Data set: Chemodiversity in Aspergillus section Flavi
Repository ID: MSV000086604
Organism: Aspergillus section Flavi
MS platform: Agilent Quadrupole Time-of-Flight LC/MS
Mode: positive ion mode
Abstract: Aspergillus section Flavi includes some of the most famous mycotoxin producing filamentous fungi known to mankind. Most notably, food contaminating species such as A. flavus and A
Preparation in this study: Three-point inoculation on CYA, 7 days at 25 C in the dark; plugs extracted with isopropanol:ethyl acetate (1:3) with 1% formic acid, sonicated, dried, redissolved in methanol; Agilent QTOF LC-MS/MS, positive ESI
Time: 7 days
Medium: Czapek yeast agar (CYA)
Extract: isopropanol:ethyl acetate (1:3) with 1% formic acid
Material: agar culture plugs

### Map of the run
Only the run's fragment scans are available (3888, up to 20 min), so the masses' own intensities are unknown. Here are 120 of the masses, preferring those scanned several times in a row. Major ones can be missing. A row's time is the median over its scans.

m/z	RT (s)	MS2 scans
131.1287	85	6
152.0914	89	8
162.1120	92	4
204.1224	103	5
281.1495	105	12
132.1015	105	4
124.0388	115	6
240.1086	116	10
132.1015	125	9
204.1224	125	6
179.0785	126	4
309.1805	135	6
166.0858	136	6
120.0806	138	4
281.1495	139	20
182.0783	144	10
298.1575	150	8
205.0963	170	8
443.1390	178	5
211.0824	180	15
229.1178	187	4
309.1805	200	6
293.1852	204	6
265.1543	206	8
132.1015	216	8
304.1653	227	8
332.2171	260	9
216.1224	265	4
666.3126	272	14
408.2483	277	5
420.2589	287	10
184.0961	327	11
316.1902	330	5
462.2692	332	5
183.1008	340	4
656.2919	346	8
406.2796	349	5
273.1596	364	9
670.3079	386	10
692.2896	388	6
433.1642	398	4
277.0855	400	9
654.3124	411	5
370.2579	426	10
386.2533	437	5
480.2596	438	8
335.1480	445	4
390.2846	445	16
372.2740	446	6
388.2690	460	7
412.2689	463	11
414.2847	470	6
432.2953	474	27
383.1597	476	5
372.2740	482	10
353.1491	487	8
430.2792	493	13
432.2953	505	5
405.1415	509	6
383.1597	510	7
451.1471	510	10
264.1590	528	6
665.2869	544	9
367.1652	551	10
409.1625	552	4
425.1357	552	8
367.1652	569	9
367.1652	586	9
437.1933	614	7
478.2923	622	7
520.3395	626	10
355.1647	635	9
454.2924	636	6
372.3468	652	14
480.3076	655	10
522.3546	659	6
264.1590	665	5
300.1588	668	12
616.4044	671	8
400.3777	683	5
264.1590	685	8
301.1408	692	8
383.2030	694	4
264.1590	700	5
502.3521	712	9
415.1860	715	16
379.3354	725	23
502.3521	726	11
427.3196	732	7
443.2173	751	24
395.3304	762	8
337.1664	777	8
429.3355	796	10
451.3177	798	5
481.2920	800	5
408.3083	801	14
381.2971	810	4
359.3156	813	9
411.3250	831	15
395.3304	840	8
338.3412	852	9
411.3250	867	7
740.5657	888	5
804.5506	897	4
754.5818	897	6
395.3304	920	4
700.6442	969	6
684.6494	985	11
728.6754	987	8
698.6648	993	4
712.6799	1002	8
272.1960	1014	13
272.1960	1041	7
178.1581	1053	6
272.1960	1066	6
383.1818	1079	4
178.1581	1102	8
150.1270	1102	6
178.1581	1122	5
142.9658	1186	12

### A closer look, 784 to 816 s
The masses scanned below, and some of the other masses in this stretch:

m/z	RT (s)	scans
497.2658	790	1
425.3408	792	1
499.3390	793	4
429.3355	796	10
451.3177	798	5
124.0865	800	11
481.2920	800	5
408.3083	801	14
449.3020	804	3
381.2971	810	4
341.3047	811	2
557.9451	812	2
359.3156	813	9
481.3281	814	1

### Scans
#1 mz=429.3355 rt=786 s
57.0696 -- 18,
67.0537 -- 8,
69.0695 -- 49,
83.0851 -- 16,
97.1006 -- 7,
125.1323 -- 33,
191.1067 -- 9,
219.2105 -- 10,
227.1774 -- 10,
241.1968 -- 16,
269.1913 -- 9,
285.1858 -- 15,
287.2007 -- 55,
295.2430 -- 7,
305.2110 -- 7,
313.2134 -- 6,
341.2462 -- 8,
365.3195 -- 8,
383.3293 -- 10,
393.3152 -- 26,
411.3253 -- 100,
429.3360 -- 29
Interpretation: The ion is C28H45O3+. (p = 1.00).
Peak formulas, by exact mass: 429.3360 = C28H45O3+ (precursor) | 411.3253 = C28H43O2+ | 393.3152 = C28H41O+ | 383.3293 = C27H43O+ | 365.3195 = C27H41+ | 341.2462 = C23H33O2+ | 305.2110 = C19H29O3+ | 287.2007 = C19H27O2+ | 219.2105 = C16H27+ | 191.1067 = C12H15O2+ | 125.1323 = C9H17+ | 97.1006 = C7H13+ | 83.0851 = C6H11+ | 69.0695 = C5H9+ | 67.0537 = C5H7+ | 57.0696 = C4H9+

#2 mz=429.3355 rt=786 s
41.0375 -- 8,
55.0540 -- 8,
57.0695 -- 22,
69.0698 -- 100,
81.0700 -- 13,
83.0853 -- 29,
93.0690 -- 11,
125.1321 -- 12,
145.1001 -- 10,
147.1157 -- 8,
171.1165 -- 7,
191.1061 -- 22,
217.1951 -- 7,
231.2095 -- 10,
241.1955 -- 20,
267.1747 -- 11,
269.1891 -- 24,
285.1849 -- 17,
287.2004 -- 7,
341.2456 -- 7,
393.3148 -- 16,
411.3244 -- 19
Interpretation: The ion is C28H45O3+. (p = 1.00). Class: Steroids and steroid derivatives.
Peak formulas, by exact mass: 411.3244 = C28H43O2+ | 393.3148 = C28H41O+ | 341.2456 = C23H33O2+ | 287.2004 = C19H27O2+ | 285.1849 = C19H25O2+ | 269.1891 = C19H25O+ | 241.1955 = C18H25+ | 231.2095 = C17H27+ | 217.1951 = C16H25+ | 191.1061 = C12H15O2+ | 171.1165 = C13H15+ | 147.1157 = C11H15+ | 145.1001 = C11H13+ | 125.1321 = C9H17+ | 93.0690 = C7H9+ | 83.0853 = C6H11+ | 81.0700 = C6H9+ | 69.0698 = C5H9+ | 57.0695 = C4H9+ | 55.0540 = C4H7+ | 41.0375 = C3H5+

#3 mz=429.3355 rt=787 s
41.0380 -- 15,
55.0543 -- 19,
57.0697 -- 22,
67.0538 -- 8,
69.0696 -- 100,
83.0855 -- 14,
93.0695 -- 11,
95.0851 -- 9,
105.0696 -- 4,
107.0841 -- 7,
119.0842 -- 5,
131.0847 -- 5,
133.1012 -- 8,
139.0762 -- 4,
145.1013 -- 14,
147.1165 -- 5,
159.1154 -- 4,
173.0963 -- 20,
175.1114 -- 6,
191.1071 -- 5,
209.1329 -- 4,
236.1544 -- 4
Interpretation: Tentative: Ergosterol peroxide (C28H44O3, [M+H]+), CC(C)C(C)C=CC(C)C1CCC2C1(C)CCC1C23C=CC2(CC(O)CCC12C)OO3, or a close isomer.
Peak formulas, by exact mass: 191.1071 = C12H15O2+ | 175.1114 = C12H15O+ | 173.0963 = C12H13O+ | 159.1154 = C12H15+ | 147.1165 = C11H15+ | 145.1013 = C11H13+ | 133.1012 = C10H13+ | 131.0847 = C10H11+ | 105.0696 = C8H9+ | 95.0851 = C7H11+ | 93.0695 = C7H9+ | 83.0855 = C6H11+ | 69.0696 = C5H9+ | 67.0538 = C5H7+ | 57.0697 = C4H9+ | 55.0543 = C4H7+

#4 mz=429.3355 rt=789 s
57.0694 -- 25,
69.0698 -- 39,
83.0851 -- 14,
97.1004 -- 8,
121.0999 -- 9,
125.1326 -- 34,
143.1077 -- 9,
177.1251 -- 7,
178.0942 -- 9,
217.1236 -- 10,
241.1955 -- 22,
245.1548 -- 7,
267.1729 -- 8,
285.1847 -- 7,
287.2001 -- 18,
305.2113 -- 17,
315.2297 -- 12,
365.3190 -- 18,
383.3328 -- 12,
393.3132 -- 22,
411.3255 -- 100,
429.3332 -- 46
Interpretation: The ion is C28H45O3+. (p = 0.99).
Peak formulas, by exact mass: 429.3332 = C28H45O3+ (precursor) | 411.3255 = C28H43O2+ | 393.3132 = C28H41O+ | 365.3190 = C27H41+ | 315.2297 = C21H31O2+ | 305.2113 = C19H29O3+ | 287.2001 = C19H27O2+ | 285.1847 = C19H25O2+ | 241.1955 = C18H25+ | 125.1326 = C9H17+ | 121.0999 = C9H13+ | 97.1004 = C7H13+ | 83.0851 = C6H11+ | 69.0698 = C5H9+ | 57.0694 = C4H9+

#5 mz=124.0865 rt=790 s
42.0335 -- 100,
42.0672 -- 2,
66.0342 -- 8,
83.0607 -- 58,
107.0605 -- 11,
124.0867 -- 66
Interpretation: The ion is C6H10N3+. (p = 1.00).
Peak formulas, by exact mass: 124.0867 = C6H10N3+ (precursor) | 107.0605 = C6H7N2+ | 83.0607 = C4H7N2+ | 66.0342 = C4H4N+ | 42.0335 = C2H4N+

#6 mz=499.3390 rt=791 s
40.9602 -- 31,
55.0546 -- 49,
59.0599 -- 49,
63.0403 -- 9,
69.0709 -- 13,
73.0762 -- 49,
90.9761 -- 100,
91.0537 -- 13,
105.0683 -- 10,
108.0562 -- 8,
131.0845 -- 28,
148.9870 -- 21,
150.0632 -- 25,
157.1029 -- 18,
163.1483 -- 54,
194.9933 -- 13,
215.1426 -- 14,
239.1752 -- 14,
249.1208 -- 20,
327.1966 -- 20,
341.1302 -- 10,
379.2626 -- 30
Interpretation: Ion formula probably C31H47O5+. This scan alone may not settle the call. Much of the strong signal is not assigned to this ion.

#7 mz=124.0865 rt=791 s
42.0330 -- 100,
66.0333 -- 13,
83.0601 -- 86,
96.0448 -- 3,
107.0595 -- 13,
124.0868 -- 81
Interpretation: The ion is C6H10N3+. (p = 1.00).
Peak formulas, by exact mass: 124.0868 = C6H10N3+ (precursor) | 107.0595 = C6H7N2+ | 83.0601 = C4H7N2+ | 66.0333 = C4H4N+ | 42.0330 = C2H4N+

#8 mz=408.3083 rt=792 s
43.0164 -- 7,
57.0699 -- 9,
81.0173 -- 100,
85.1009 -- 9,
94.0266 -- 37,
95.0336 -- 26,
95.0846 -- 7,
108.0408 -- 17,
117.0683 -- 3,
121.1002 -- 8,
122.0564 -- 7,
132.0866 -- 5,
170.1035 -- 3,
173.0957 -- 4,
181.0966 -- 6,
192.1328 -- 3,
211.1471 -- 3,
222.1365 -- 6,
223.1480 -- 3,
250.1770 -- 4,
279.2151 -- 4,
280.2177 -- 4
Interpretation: Fragments with one fitting formula: 121.1002 C9H13+, 95.0846 C7H11+, 85.1009 C6H13+, 57.0699 C4H9+.

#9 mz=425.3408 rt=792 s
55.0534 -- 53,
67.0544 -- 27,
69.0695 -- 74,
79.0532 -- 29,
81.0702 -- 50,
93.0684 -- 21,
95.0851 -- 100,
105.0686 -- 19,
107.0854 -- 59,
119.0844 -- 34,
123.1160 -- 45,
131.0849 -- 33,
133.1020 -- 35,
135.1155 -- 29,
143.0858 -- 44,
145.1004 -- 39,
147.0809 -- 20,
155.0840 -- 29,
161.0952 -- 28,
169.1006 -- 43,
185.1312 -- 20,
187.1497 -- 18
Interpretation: Ion formula probably C29H45O2+. (p = 0.80).
Peak formulas, by exact mass: 185.1312 = C14H17+ | 169.1006 = C13H13+ | 161.0952 = C11H13O+ | 147.0809 = C10H11O+ | 145.1004 = C11H13+ | 143.0858 = C11H11+ | 135.1155 = C10H15+ | 131.0849 = C10H11+ | 123.1160 = C9H15+ | 119.0844 = C9H11+ | 107.0854 = C8H11+ | 95.0851 = C7H11+ | 81.0702 = C6H9+ | 79.0532 = C6H7+ | 69.0695 = C5H9+ | 67.0544 = C5H7+ | 55.0534 = C4H7+

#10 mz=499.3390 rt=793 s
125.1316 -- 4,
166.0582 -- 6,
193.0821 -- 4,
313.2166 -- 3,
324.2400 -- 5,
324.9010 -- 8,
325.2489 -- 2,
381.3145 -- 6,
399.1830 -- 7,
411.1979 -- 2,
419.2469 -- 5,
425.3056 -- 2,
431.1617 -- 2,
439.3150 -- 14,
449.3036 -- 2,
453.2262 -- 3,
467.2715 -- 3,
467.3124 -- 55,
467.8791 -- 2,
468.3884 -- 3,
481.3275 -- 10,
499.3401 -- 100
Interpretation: Ion formula probably C31H47O5+. This scan alone may not settle the call. (p = 0.79).
Peak formulas, by exact mass: 499.3401 = C31H47O5+ (precursor) | 467.3124 = C30H43O4+ | 449.3036 = C30H41O3+ | 425.3056 = C28H41O3+ | 381.3145 = C27H41O+ | 313.2166 = C21H29O2+ | 125.1316 = C9H17+

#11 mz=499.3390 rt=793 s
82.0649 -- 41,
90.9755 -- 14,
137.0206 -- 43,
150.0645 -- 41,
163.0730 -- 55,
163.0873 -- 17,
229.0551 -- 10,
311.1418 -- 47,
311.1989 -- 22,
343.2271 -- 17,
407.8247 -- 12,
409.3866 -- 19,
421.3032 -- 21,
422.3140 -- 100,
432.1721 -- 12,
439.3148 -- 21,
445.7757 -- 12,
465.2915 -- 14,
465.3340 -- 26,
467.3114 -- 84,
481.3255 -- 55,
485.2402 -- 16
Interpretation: Ion formula probably C31H47O5+. This scan alone may not settle the call.

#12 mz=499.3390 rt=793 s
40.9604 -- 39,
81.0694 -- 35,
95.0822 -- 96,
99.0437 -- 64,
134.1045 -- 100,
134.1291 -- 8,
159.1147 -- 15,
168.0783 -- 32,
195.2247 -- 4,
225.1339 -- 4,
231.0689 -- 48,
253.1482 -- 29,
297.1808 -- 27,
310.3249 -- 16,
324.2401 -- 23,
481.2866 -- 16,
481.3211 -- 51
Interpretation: Ion formula probably C31H47O5+. This scan alone may not settle the call. Much of the strong signal is not assigned to this ion.

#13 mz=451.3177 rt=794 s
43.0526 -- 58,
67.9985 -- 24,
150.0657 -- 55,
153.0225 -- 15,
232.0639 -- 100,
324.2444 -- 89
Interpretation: Appears at about the same time as scan 3, and the two masses fit one molecule, C28H44O3, as [M+H]+ there and [M+Na]+ here. That would make the ion C28H44NaO3+.

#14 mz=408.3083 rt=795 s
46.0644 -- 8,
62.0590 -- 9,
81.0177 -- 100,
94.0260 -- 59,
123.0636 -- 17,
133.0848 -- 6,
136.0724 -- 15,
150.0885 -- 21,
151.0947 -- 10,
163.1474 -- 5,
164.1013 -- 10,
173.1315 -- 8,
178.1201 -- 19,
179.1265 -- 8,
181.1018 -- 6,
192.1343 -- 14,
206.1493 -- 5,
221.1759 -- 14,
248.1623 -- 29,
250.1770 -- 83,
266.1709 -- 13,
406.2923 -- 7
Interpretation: Fragments with one fitting formula: 173.1315 C13H17+, 163.1474 C12H19+, 46.0644 C2H8N+.

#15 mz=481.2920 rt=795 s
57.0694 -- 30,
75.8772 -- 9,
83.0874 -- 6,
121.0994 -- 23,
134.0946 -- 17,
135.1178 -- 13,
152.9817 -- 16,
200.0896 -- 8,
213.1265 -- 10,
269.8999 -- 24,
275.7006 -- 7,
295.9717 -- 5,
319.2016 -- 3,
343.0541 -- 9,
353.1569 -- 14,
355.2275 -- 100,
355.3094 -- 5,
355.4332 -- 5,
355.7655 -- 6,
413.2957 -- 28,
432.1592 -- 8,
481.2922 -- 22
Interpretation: Ion formula probably C28H42NaO5+. This scan alone may not settle the call.

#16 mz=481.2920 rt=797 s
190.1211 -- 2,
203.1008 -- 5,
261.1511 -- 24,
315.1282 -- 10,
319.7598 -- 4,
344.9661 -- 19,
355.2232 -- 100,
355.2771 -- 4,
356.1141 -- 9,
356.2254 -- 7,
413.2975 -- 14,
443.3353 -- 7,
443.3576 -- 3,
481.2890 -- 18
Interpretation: Ion C28H42NaO5+, likely [M+Na]+ of C28H42O5; structure open. This scan alone may not settle the call. (p = 0.73).
Peak formulas, by exact mass: 481.2890 = C28H42NaO5+ (precursor) | 355.2232 = C21H32NaO3+
Structure candidates for C28H42O5 [M+Na]+, most likely first: Chaxine B, CC(C)C(C)C=CC(C)C1CCC2C(=CC(=O)OC3(C)CCC(O)CC3=O)C(=O)CCC21C: 29% | none of these: 71%

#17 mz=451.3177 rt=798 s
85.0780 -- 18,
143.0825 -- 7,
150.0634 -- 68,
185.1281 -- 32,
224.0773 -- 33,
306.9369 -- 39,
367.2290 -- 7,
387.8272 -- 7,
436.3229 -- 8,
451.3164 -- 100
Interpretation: Comes out with scan 3, and together they fit one molecule, C28H44O3, as [M+H]+ there and [M+Na]+ here. That would make the ion C28H44NaO3+.

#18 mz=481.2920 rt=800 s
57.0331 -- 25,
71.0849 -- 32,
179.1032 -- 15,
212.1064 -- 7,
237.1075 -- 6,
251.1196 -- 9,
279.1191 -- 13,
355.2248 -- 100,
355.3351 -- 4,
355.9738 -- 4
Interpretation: Ion C28H42NaO5+, likely [M+Na]+ of C28H42O5; structure open. This scan alone may not settle the call. (p = 0.73).
Peak formulas, by exact mass: 279.1191 = C13H20NaO5+ | 179.1032 = C9H16NaO2+ | 71.0849 = C5H11+ | 57.0331 = C3H5O+
Structure candidates for C28H42O5 [M+Na]+, most likely first: Chaxine B, CC(C)C(C)C=CC(C)C1CCC2C(=CC(=O)OC3(C)CCC(O)CC3=O)C(=O)CCC21C: 29% | none of these: 71%

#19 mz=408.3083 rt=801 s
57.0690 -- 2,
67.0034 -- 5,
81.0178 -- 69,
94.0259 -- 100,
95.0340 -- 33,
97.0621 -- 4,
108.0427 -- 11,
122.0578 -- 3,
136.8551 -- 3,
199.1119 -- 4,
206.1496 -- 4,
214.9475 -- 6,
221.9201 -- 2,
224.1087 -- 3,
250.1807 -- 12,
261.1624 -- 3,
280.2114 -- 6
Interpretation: Candidate ion formulas, none certain: C24H42NO4+, score 0.35.

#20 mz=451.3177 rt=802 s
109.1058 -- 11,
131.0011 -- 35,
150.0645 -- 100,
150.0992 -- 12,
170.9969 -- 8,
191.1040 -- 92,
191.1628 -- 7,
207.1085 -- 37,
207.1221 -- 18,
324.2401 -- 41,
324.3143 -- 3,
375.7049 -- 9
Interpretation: This mass peaks at the same time as that of scan 3, and the two masses fit one molecule, C28H44O3, as [M+H]+ there and [M+Na]+ here. [M+Na]+ of C28H44O3; best candidate, uncertain: Ergosterol peroxide, CC(C)C(C)C=CC(C)C1CCC2C1(C)CCC1C23C=CC2(CC(O)CCC12C)OO3. Another ion of the same compound would help confirm this. (p = 0.51).
Peak formulas, by exact mass: 324.2401 = C21H33NaO+• | 191.1628 = C10H23O3+ | 191.1040 = C10H16NaO2+

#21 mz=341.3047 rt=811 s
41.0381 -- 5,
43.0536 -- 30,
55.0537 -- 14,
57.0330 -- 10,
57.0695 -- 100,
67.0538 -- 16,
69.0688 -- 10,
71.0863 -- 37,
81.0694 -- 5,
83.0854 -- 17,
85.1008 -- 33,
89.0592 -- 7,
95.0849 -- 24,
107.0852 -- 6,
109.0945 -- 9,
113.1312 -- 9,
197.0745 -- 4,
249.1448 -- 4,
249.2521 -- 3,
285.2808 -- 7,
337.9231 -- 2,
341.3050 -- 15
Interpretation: Ion C21H41O3+, likely [M+H]+ of C21H40O3; structure open. (p = 0.72).
Peak formulas, by exact mass: 341.3050 = C21H41O3+ (precursor) | 113.1312 = C8H17+ | 107.0852 = C8H11+ | 95.0849 = C7H11+ | 85.1008 = C6H13+ | 83.0854 = C6H11+ | 81.0694 = C6H9+ | 71.0863 = C5H11+ | 69.0688 = C5H9+ | 67.0538 = C5H7+ | 57.0695 = C4H9+ | 57.0330 = C3H5O+ | 55.0537 = C4H7+ | 43.0536 = C3H7+ | 41.0381 = C3H5+
Structure candidates for C21H40O3 [M+H]+, most likely first: Glycidyl stearate, CCCCCCCCCCCCCCCCCC(=O)OCC1CO1: 33% | oxiran-2-ylmethyl 16-methylheptadecanoate, CC(C)CCCCCCCCCCCCCCC(=O)OCC1CO1: 4% | oxiran-2-ylmethyl 2-octyldecanoate, CCCCCCCCC(CCCCCCCC)C(=O)OCC1CO1: 4% | none of these: 59%

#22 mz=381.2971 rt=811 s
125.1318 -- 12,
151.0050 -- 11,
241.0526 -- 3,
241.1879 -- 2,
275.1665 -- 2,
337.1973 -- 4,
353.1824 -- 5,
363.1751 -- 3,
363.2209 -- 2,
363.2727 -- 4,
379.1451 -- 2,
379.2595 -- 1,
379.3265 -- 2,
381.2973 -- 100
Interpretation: The ion is C21H42NaO4+. Another ion of the same compound would help confirm this.

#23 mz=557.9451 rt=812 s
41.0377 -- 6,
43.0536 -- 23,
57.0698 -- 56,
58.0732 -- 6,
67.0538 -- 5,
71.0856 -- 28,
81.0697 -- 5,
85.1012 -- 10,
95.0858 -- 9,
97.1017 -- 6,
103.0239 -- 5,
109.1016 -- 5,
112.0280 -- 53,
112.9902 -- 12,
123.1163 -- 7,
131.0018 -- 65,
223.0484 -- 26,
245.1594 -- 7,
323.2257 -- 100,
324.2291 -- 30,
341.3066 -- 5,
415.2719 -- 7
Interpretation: Fragments with one fitting formula: 123.1163 C9H15+, 109.1016 C8H13+, 95.0858 C7H11+, 85.1012 C6H13+, 71.0856 C5H11+, 57.0698 C4H9+, 43.0536 C3H7+, 41.0377 C3H5+.

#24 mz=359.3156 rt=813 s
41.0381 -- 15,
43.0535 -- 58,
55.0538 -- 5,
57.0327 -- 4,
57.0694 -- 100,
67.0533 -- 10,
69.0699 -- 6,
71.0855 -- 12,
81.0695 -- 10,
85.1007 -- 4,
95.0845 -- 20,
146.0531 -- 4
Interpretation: Ion C21H43O4+, likely [M+H]+ of C21H42O4; structure open. (p = 0.99). Class: Glycerolipids.
Peak formulas, by exact mass: 95.0845 = C7H11+ | 85.1007 = C6H13+ | 81.0695 = C6H9+ | 71.0855 = C5H11+ | 69.0699 = C5H9+ | 67.0533 = C5H7+ | 57.0694 = C4H9+ | 55.0538 = C4H7+ | 43.0535 = C3H7+ | 41.0381 = C3H5+

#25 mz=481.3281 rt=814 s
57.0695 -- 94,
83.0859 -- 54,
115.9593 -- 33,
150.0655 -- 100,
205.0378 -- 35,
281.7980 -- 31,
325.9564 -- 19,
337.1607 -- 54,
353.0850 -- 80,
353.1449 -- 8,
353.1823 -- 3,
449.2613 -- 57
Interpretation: Fragments with one fitting formula: 83.0859 C6H11+, 57.0695 C4H9+.

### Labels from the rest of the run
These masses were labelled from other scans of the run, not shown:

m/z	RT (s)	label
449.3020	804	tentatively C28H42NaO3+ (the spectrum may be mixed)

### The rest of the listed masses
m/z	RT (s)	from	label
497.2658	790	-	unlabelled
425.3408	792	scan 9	tentatively C29H45O2+
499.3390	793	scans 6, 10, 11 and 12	tentatively C31H47O5+ (the spectrum may be mixed)
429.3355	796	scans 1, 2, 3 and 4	tentatively Ergosterol peroxide or an isomer, C28H44O3 [M+H]+
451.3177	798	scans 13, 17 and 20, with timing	probably [M+Na]+ of the molecule that gives 429.3355 (tentatively Ergosterol peroxide or an isomer)
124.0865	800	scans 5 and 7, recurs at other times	C6H10N3+ (perhaps background, or a peak's tail)
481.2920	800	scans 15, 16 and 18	probably C28H42O5 [M+Na]+
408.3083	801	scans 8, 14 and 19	unlabelled
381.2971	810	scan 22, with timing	probably [M+Na]+ of the molecule that gives 359.3156 (C21H42O4)
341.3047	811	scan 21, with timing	probably [M+H-H2O]+ of the molecule that gives 359.3156 (C21H42O4)
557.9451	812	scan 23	unlabelled
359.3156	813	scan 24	probably C21H42O4 [M+H]+
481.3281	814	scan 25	unlabelled

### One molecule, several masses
- At 796 s, 2 masses probably come from one molecule, tentatively Ergosterol peroxide or an isomer (C28H44O3): 429.3355 [M+H]+ and 451.3177 [M+Na]+.
- At 813 s, 3 masses probably come from one molecule, C21H42O4: 359.3156 [M+H]+, 381.2971 [M+Na]+ and 341.3047 [M+H-H2O]+.